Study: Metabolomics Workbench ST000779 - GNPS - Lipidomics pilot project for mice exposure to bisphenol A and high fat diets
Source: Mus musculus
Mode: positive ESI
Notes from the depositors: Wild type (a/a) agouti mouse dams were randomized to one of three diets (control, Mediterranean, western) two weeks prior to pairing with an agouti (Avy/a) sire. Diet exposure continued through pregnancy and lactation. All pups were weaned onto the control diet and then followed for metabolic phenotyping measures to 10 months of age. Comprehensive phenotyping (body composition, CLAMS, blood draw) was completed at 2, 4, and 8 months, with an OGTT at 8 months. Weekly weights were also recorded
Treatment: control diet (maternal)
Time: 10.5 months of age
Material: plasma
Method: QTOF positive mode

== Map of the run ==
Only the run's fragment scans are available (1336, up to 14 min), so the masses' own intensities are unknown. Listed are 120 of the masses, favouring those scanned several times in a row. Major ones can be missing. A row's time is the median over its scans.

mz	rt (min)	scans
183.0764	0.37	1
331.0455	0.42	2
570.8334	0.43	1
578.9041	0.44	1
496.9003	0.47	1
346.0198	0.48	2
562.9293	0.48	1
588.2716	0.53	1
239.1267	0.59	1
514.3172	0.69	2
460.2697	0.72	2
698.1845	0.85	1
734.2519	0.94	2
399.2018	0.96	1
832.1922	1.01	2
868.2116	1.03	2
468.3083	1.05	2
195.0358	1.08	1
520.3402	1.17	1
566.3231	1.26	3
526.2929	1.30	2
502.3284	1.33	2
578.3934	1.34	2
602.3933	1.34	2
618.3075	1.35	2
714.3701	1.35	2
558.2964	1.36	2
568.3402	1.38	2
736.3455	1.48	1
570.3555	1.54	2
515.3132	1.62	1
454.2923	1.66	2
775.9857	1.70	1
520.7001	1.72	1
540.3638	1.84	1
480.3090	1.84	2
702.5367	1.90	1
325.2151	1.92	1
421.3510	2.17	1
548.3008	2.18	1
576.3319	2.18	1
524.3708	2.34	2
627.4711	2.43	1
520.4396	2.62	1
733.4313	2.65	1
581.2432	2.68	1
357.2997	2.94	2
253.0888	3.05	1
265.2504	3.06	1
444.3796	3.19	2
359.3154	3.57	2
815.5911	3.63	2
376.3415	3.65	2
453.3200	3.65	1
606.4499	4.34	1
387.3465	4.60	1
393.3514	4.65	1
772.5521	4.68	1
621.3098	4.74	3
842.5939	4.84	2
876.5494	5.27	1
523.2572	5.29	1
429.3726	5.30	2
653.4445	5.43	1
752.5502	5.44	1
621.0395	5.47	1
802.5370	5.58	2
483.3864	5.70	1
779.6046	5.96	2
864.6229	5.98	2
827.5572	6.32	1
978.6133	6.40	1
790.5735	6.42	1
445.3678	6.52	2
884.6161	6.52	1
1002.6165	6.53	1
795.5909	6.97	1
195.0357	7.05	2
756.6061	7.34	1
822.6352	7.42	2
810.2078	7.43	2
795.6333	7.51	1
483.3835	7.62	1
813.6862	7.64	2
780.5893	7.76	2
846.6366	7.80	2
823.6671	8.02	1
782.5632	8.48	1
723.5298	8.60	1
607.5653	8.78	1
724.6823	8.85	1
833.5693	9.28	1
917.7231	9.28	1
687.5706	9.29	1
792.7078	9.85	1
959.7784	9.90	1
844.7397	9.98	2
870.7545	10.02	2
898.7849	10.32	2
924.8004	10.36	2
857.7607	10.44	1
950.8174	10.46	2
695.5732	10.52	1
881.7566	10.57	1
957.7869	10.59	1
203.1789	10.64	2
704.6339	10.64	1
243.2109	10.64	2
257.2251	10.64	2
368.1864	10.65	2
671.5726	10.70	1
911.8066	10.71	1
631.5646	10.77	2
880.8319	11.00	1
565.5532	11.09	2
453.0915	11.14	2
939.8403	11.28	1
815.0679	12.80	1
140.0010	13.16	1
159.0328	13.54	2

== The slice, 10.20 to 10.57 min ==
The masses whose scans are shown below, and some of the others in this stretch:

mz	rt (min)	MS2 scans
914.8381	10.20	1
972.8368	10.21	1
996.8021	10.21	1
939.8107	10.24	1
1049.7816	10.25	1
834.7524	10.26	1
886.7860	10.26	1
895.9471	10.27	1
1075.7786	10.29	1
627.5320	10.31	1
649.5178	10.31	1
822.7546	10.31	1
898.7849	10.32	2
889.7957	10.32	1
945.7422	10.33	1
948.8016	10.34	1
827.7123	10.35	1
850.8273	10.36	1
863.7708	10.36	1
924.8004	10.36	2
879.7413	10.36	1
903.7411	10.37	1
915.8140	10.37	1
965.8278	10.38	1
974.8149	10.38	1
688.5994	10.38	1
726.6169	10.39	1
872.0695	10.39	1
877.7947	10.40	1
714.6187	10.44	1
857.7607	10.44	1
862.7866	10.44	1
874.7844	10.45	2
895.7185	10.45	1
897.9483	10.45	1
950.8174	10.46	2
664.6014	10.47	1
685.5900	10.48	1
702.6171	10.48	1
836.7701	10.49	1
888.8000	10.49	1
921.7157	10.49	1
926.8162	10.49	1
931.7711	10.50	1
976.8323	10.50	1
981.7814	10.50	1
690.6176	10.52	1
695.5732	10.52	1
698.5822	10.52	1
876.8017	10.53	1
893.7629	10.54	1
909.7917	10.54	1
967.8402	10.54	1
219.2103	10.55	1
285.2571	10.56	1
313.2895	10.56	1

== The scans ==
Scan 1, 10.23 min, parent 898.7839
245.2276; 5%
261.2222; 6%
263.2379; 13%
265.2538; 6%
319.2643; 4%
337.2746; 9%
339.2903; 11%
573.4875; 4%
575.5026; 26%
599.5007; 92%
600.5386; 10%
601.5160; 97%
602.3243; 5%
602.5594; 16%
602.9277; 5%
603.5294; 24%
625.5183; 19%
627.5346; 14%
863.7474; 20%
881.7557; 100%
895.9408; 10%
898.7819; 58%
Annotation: [M+NH4]+ of TG 54:5, C57H100O6 (rule-based lipid annotation).
Peak assignments: 245.2276: C18H29+; 261.2222: C18H29O+; 263.2379: C18H31O+; 265.2538: C18H33O+; 319.2643: C21H35O2+; 337.2746: C21H37O3+; 339.2903: C21H39O3+; 575.5026: C37H67O4+; 600.5386: C39H70NO3+; 625.5183: C41H69O4+; 627.5346: C41H71O4+; 863.7474: C57H99O5+ (H2O + NH3 lost); 898.7819: C57H104NO6+ precursor

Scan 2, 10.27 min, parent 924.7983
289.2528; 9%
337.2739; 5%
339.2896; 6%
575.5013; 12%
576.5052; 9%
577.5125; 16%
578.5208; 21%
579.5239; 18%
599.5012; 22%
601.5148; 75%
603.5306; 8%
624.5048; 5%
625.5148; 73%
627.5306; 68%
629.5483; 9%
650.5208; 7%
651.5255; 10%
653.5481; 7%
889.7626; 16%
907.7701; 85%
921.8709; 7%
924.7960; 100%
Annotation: Precursor ion composition C59H106NO6+; no structure assigned.
Peak assignments: 289.2528: C20H33O+; 337.2739: C21H37O3+; 339.2896: C21H39O3+; 651.5255: C42H69NO4+•; 889.7626: C59H101O5+ (H2O + NH3 lost); 924.7960: C59H106NO6+ precursor

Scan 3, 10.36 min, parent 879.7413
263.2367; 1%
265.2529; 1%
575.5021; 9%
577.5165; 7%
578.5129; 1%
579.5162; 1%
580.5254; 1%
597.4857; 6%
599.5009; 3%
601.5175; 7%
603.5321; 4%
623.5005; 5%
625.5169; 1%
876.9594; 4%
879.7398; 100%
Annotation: C55H100NaO6+; most likely C55H100O6 as [M+Na]+. No structure assigned. Likely class: Glycerolipids.
Peak assignments: 265.2529: C18H33O+; 577.5165: C35H70NaO4+; 597.4857: C37H66NaO4+; 599.5009: C37H68NaO4+; 601.5175: C37H70NaO4+; 603.5321: C37H72NaO4+; 623.5005: C39H68NaO4+; 625.5169: C39H70NaO4+; 879.7398: C55H100NaO6+ precursor

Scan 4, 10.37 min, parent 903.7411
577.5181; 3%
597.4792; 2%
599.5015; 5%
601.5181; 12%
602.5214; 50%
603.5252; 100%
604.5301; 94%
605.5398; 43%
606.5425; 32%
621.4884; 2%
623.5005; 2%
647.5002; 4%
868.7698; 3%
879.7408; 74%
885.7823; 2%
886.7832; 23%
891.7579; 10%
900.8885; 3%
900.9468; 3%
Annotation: Elutes with scan 1, and the two masses fit one molecule, C57H100O6, as [M+NH4]+ there and [M+Na]+ here. So this ion is probably C57H100NaO6+.

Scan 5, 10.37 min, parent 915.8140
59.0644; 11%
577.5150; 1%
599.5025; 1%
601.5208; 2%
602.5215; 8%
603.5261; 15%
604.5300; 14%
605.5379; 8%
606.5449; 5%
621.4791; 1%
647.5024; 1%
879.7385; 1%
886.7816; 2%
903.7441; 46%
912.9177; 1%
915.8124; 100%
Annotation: The ion is C57H107N2O6+. Another ion of the same compound would help confirm this.

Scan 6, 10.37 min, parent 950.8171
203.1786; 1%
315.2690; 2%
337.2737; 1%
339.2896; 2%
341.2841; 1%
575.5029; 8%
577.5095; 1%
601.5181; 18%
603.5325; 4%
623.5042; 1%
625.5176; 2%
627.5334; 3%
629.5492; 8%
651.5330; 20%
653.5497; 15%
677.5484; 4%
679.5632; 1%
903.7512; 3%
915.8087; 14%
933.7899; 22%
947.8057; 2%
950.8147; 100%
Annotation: The ion is C61H108NO6+.
Peak assignments: 315.2690: C22H35O+; 337.2737: C21H37O3+; 339.2896: C21H39O3+; 575.5029: C37H67O4+; 601.5181: C39H69O4+; 623.5042: C41H67O4+; 625.5176: C41H69O4+; 627.5334: C41H71O4+; 629.5492: C41H73O4+; 653.5497: C43H73O4+; 915.8087: C61H105NO4+•; 933.7899: C61H105O6+ (NH3 lost); 950.8147: C61H108NO6+ precursor

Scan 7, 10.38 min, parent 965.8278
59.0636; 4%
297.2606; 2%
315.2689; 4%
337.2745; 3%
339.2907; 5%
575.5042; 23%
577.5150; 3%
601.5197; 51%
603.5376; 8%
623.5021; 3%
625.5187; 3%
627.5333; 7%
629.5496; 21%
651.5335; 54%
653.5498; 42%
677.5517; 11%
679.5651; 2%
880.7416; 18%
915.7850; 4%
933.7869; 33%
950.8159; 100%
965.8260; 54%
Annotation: Ion formula probably C61H109N2O6+. Another ion of the same compound would help confirm this.
Peak assignments: 315.2689: C22H35O+; 339.2907: C21H39O3+; 603.5376: C39H71O4+; 880.7416: C56H98NO6+ (C5H11N lost); 965.8260: C61H109N2O6+ precursor

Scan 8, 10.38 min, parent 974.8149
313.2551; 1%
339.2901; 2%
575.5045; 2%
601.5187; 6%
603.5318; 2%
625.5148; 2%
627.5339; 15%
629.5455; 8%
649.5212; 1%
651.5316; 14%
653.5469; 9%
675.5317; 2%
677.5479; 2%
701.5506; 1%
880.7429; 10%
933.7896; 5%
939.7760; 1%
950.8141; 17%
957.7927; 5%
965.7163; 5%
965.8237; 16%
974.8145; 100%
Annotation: The ion is C63H108NO6+. A better scan would help confirm this.

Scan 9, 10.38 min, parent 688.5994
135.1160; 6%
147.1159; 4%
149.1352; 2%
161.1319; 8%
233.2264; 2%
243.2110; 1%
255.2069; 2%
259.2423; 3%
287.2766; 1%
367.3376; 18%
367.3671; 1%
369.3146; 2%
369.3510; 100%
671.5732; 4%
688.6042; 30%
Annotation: Tentatively the lipid CE 20:5 (C47H74O2, [M+NH4]+).
Peak assignments: 367.3376: C27H43+; 369.3510: C27H45+; 688.6042: C47H78NO2+ precursor

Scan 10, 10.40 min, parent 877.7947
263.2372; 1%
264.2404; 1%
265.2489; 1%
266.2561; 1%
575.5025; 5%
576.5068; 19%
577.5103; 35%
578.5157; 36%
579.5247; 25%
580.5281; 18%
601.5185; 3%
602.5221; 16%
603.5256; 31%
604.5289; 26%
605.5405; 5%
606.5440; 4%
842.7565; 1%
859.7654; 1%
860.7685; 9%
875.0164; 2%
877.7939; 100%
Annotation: Ion formula probably C54H105N2O6+. Another ion of the same compound would help confirm this.
Peak assignments: 577.5103: C36H67NO4+•; 578.5157: C36H68NO4+; 601.5185: C34H69N2O6+; 603.5256: C38H69NO4+•; 604.5289: C38H70NO4+; 605.5405: C38H71NO4+•; 860.7685: C54H102NO6+ (NH3 lost); 877.7939: C54H105N2O6+ precursor

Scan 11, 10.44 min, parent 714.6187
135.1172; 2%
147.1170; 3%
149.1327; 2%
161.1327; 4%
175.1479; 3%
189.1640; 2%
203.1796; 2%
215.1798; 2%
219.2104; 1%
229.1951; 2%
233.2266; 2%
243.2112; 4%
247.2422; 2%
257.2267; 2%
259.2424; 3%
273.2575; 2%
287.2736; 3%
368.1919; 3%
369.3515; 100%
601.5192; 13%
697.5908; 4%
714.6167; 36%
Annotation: CE 22:6, C49H76O2, [M+NH4]+; cholesteryl ester by its class-specific fragments.
Peak assignments: 161.1327: C12H17+; 369.3515: C27H45+; 697.5908: C49H77O2+ (NH3 lost); 714.6167: C49H80NO2+ precursor

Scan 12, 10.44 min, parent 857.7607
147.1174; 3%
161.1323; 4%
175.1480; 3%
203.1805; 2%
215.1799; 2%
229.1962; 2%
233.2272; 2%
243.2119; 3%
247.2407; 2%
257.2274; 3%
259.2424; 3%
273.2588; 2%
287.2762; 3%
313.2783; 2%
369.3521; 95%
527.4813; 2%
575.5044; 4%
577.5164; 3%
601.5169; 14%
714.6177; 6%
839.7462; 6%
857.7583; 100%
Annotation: Comes out with scan 3, and together they fit one molecule, C55H100O6, as [M+Na]+ there and [M+H]+ here. That would make the ion C55H101O6+.
Peak assignments: 161.1323: C12H17+; 369.3521: C27H45+; 575.5044: C37H67O4+; 857.7583: C55H101O6+ precursor

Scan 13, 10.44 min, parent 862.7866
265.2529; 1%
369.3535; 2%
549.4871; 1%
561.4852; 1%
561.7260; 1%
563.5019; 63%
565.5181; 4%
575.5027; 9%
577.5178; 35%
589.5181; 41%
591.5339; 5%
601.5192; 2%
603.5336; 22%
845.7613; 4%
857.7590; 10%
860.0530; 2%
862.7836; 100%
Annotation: Lipid: TG 51:2 (C54H100O6, [M+NH4]+). Only the total of carbons and double bonds is known.
Peak assignments: 565.5181: C36H69O4+; 575.5027: C37H67O4+; 577.5178: C37H69O4+; 589.5181: C38H69O4+; 591.5339: C38H71O4+; 603.5336: C39H71O4+; 845.7613: C54H101O6+ (NH3 lost); 862.7836: C54H104NO6+ precursor

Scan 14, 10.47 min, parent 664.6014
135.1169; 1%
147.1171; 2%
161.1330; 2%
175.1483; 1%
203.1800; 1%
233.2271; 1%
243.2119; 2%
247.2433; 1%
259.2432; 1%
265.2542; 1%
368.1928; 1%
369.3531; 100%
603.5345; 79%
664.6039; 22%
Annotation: cholesteryl ester; CE 18:3; C45H74O2; [M+NH4]+.
Peak assignments: 369.3531: C27H45+; 664.6039: C45H78NO2+ precursor

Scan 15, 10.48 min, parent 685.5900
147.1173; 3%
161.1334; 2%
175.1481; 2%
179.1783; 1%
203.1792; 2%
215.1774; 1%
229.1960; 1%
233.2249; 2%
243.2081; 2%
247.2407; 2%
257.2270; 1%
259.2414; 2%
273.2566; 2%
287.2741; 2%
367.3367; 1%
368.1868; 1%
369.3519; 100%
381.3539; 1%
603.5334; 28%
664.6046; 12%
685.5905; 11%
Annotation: Ion formula probably C48H77O2+. Another ion of the same compound would help confirm this.
Peak assignments: 369.3519: C27H45+; 685.5905: C48H77O2+ precursor

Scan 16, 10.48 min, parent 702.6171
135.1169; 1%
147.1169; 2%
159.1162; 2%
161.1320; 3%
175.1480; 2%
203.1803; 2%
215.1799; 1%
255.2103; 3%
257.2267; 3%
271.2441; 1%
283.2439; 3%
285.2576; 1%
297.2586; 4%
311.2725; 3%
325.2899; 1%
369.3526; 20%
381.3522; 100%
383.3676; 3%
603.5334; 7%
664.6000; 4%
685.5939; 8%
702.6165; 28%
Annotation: [M+NH4]+ of C48H76O2; probably SE 28:2/20:4, CCC=CCC=CCC=CCC=CCCCCCCC(=O)OC1CCC2(C)C(=CCC3C2CCC2(C)C(C(C)C=CC(C)C(C)C)CCC32)C1 or a near isomer. Likely class: Steroids and steroid derivatives.
Peak assignments: 297.2586: C22H33+; 369.3526: C27H45+; 381.3522: C28H45+; 685.5939: C48H77O2+ (NH3 lost); 702.6165: C48H80NO2+ precursor

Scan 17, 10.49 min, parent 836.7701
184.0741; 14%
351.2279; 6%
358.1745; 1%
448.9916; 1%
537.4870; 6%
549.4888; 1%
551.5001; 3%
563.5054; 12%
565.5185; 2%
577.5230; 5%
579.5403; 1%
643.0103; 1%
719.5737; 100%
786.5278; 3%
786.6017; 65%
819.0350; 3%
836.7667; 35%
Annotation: The ion is C52H102NO6+. Much of the strong signal is not assigned to this ion.

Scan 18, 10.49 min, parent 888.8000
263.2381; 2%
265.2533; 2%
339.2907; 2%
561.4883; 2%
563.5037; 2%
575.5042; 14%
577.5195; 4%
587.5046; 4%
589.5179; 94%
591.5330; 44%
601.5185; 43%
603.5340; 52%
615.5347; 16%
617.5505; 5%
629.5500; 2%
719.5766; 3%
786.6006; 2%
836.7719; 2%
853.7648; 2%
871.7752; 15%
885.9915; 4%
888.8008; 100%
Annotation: Lipid: TG 53:3 (C56H102O6, [M+NH4]+).
Peak assignments: 575.5042: C37H67O4+; 577.5195: C37H69O4+; 589.5179: C38H69O4+; 601.5185: C39H69O4+; 603.5340: C39H71O4+; 615.5347: C40H71O4+; 617.5505: C40H73O4+; 871.7752: C56H103O6+ (NH3 lost); 888.8008: C56H106NO6+ precursor

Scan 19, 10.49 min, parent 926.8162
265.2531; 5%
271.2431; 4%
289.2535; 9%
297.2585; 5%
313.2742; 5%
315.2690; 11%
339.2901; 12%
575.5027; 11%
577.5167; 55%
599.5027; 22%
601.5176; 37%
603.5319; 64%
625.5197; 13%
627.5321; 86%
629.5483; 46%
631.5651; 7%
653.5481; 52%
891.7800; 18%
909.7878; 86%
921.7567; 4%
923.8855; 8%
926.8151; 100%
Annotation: [M+NH4]+ of TG 56:5, C59H104O6 (rule-based lipid annotation).
Peak assignments: 265.2531: C18H33O+; 271.2431: C20H31+; 289.2535: C20H33O+; 297.2585: C22H33+; 313.2742: C19H37O3+; 315.2690: C22H35O+; 339.2901: C21H39O3+; 575.5027: C37H67O4+; 599.5027: C39H67O4+; 601.5176: C39H69O4+; 625.5197: C41H69O4+; 631.5651: C41H75O4+; 891.7800: C59H103O5+ (H2O + NH3 lost); 926.8151: C59H108NO6+ precursor

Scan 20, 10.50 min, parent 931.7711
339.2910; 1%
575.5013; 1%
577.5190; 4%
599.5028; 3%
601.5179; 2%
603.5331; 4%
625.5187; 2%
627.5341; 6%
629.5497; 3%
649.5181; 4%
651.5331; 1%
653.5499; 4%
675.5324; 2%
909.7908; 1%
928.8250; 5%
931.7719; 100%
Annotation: Appears at about the same time as scan 19, and together they fit one molecule, C59H104O6, as [M+NH4]+ there and [M+Na]+ here. That would make the ion C59H104NaO6+.
Peak assignments: 339.2910: C21H39O3+; 575.5013: C35H68NaO4+; 603.5331: C37H72NaO4+; 675.5324: C43H72NaO4+; 931.7719: C59H104NaO6+ precursor

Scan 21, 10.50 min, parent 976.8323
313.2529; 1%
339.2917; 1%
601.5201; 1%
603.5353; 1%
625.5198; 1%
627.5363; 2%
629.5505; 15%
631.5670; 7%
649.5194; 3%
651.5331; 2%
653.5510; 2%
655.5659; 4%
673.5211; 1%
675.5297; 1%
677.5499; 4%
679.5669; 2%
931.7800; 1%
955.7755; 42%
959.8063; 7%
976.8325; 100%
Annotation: Ion formula probably C63H110NO6+.

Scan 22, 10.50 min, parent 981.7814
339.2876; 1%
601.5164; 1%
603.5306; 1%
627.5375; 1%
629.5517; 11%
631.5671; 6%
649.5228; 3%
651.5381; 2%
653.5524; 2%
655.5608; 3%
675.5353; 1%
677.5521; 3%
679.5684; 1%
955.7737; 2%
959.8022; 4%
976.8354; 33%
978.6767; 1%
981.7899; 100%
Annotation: Ion formula probably C65H103O6+. The selected precursor is its M+2 isotope peak.

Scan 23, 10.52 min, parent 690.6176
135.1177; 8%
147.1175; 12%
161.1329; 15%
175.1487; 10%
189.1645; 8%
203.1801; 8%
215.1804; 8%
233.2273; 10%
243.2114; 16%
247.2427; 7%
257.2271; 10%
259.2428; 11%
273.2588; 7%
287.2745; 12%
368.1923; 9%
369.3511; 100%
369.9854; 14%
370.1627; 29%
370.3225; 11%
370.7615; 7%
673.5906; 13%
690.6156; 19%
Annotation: Level 3: CE 20:4 | C47H76O2 | [M+NH4]+. The chain is known only by its carbons and double bonds.
Peak assignments: 135.1177: C10H15+; 147.1175: C11H15+; 161.1329: C12H17+; 175.1487: C13H19+; 189.1645: C14H21+; 203.1801: C15H23+; 215.1804: C16H23+; 233.2273: C17H29+; 243.2114: C18H27+; 247.2427: C18H31+; 257.2271: C19H29+; 259.2428: C19H31+; 273.2588: C20H33+; 287.2745: C21H35+; 369.3511: C27H45+; 370.3225: C26H42O+•; 673.5906: C47H77O2+ (NH3 lost); 690.6156: C47H80NO2+ precursor

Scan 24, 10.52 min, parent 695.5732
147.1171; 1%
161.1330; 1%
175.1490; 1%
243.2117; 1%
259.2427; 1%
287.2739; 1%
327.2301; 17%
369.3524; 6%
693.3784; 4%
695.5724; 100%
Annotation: Elutes with scan 23, and the two masses fit one molecule, C47H76O2, as [M+NH4]+ there and [M+Na]+ here. Likely the lipid CE 20:4 (C47H76O2, [M+Na]+).
Peak assignments: 147.1171: C11H15+; 161.1330: C12H17+; 327.2301: C20H32NaO2+; 695.5724: C47H76NaO2+ precursor

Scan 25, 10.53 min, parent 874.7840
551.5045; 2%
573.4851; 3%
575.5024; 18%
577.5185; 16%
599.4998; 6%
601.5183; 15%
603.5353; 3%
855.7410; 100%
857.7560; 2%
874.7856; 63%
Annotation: The ion is C55H104NO6+.

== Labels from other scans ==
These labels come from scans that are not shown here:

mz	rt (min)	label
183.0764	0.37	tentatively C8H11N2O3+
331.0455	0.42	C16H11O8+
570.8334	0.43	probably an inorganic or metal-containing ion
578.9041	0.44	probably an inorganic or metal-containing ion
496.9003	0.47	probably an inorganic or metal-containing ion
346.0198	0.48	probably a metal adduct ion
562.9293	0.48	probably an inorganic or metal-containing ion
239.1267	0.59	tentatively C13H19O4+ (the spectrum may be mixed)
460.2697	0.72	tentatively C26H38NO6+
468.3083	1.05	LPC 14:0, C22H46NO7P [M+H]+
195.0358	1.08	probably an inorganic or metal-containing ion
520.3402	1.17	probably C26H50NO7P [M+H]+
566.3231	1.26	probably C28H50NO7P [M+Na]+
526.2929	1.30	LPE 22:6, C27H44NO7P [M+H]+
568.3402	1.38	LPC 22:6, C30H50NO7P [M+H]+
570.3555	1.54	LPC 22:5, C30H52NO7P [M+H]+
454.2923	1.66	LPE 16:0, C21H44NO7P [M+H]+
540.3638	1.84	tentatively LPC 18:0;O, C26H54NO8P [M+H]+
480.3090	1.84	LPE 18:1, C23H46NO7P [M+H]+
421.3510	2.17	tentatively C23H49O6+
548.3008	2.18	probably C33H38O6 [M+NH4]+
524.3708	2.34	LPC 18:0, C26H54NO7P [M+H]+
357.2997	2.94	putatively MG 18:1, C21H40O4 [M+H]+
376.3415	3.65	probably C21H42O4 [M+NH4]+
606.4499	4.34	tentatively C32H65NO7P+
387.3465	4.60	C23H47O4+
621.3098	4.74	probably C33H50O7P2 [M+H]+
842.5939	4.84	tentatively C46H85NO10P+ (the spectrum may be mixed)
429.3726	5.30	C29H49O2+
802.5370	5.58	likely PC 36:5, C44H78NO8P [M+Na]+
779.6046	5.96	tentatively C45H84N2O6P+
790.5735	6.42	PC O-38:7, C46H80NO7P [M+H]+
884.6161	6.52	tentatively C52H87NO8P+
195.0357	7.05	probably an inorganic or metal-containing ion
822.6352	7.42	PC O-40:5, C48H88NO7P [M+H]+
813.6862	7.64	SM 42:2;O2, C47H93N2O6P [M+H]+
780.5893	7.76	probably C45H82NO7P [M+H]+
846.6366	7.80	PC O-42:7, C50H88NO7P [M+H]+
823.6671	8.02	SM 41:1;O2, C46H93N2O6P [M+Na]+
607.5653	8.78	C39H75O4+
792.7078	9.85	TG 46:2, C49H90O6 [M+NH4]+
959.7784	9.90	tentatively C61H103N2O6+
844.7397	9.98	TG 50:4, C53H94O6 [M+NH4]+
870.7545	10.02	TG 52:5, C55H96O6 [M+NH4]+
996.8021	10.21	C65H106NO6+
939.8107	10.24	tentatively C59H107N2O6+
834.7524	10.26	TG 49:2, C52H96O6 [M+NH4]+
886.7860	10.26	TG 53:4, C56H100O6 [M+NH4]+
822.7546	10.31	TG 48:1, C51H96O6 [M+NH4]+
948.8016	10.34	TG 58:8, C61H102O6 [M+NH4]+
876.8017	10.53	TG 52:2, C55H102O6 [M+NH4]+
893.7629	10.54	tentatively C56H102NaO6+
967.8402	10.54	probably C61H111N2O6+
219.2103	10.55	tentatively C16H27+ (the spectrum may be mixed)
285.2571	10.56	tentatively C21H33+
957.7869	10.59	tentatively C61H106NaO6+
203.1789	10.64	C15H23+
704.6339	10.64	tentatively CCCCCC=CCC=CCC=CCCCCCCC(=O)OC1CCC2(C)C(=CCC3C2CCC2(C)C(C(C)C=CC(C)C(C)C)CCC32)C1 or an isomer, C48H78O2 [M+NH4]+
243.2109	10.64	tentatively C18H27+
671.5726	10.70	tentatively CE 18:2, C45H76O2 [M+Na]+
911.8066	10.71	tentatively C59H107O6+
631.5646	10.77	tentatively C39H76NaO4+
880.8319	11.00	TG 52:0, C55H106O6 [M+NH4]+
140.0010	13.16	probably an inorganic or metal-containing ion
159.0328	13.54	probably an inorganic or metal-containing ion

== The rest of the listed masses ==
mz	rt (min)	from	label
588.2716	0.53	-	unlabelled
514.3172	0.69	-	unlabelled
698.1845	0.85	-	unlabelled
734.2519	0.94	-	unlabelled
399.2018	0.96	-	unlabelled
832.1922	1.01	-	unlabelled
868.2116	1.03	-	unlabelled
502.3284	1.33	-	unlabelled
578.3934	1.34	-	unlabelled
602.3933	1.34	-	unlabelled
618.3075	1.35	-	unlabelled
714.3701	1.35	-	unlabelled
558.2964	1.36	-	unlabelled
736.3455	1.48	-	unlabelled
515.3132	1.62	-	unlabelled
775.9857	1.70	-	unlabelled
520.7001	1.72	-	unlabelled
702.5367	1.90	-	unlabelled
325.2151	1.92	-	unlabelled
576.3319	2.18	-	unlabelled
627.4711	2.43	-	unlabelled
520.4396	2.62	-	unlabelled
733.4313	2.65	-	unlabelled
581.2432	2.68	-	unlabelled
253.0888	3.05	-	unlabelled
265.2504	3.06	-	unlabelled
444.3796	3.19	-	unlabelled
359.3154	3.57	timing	probably [M+H]+ of the molecule that gives 376.3415 (C21H42O4)
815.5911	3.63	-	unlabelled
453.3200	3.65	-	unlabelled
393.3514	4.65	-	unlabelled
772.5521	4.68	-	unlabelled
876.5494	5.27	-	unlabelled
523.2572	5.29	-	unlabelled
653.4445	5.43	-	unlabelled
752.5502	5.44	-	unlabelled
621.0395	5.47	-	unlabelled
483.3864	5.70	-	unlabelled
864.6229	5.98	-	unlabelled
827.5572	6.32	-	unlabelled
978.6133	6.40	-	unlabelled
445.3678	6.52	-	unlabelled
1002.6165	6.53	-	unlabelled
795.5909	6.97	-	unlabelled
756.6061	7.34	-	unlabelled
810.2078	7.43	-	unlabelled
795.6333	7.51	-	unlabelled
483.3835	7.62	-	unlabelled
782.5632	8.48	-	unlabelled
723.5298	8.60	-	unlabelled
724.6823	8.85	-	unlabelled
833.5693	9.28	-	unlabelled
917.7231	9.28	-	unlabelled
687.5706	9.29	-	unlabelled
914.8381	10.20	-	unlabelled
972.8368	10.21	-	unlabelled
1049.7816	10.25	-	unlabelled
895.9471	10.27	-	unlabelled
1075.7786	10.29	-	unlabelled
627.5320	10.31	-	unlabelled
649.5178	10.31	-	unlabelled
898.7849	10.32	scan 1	TG 54:5, C57H100O6 [M+NH4]+
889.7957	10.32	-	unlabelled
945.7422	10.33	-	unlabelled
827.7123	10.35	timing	probably [M+Na]+ of the molecule that gives 822.7546 (TG 48:1)
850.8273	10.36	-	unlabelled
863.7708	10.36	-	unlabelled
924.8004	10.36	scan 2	C59H106NO6+
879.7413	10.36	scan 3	probably C55H100O6 [M+Na]+
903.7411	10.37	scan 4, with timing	probably [M+Na]+ of the molecule that gives 898.7849 (TG 54:5)
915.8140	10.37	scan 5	probably C57H107N2O6+
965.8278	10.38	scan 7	tentatively C61H109N2O6+
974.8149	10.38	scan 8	probably C63H108NO6+
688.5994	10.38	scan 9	tentatively CE 20:5, C47H74O2 [M+NH4]+
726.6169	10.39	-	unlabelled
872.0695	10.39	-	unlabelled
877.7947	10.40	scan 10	tentatively C54H105N2O6+
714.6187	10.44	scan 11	CE 22:6, C49H76O2 [M+NH4]+
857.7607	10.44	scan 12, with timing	probably [M+H]+ of the molecule that gives 879.7413 (C55H100O6)
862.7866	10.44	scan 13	TG 51:2, C54H100O6 [M+NH4]+
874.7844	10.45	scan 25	probably C55H104NO6+
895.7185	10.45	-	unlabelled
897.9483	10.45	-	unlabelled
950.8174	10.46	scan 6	C61H108NO6+
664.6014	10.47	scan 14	CE 18:3, C45H74O2 [M+NH4]+
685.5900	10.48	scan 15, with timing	probably [M+H]+ of the molecule that gives 702.6171 (likely SE 28:2/20:4 or an isomer)
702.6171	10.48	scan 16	likely SE 28:2/20:4 or an isomer, C48H76O2 [M+NH4]+
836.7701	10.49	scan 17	probably C52H102NO6+ (the spectrum may be mixed)
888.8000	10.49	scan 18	TG 53:3, C56H102O6 [M+NH4]+
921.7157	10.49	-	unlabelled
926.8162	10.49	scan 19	TG 56:5, C59H104O6 [M+NH4]+
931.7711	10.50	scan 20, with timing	probably [M+Na]+ of the molecule that gives 926.8162 (TG 56:5)
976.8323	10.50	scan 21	tentatively C63H110NO6+
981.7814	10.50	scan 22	perhaps an isotope peak of C65H103O6+
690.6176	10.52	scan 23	CE 20:4, C47H76O2 [M+NH4]+
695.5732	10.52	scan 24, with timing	probably [M+Na]+ of the molecule that gives 690.6176 (CE 20:4)
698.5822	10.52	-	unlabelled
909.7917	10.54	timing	probably [M+H]+ of the molecule that gives 926.8162 (TG 56:5)
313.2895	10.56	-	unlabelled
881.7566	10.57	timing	probably [M+Na]+ of the molecule that gives 876.8017 (TG 52:2)
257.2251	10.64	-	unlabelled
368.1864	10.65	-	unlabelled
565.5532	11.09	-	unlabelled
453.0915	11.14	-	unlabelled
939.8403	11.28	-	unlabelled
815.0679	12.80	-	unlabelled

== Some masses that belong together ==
- At 3.65 min, 2 masses probably come from one molecule, C21H42O4: 376.3415 [M+NH4]+ and 359.3154 [M+H]+.
- At 10.31 min, 2 masses probably come from one molecule, TG 48:1 (C51H96O6): 822.7546 [M+NH4]+ and 827.7123 [M+Na]+.
- At 10.32 min, 2 masses probably come from one molecule, TG 54:5 (C57H100O6): 898.7849 [M+NH4]+ and 903.7411 [M+Na]+.
- At 10.36 min, 2 masses probably come from one molecule, C55H100O6: 879.7413 [M+Na]+ and 857.7607 [M+H]+.
- At 10.48 min, 2 masses probably come from one molecule, likely SE 28:2/20:4 or an isomer (C48H76O2): 702.6171 [M+NH4]+ and 685.5900 [M+H]+.
- At 10.49 min, 3 masses probably come from one molecule, TG 56:5 (C59H104O6): 926.8162 [M+NH4]+, 909.7917 [M+H]+ and 931.7711 [M+Na]+.
- At 10.52 min, 2 masses probably come from one molecule, CE 20:4 (C47H76O2): 690.6176 [M+NH4]+ and 695.5732 [M+Na]+.
- At 10.53 min, 2 masses probably come from one molecule, TG 52:2 (C55H102O6): 876.8017 [M+NH4]+ and 881.7566 [M+Na]+.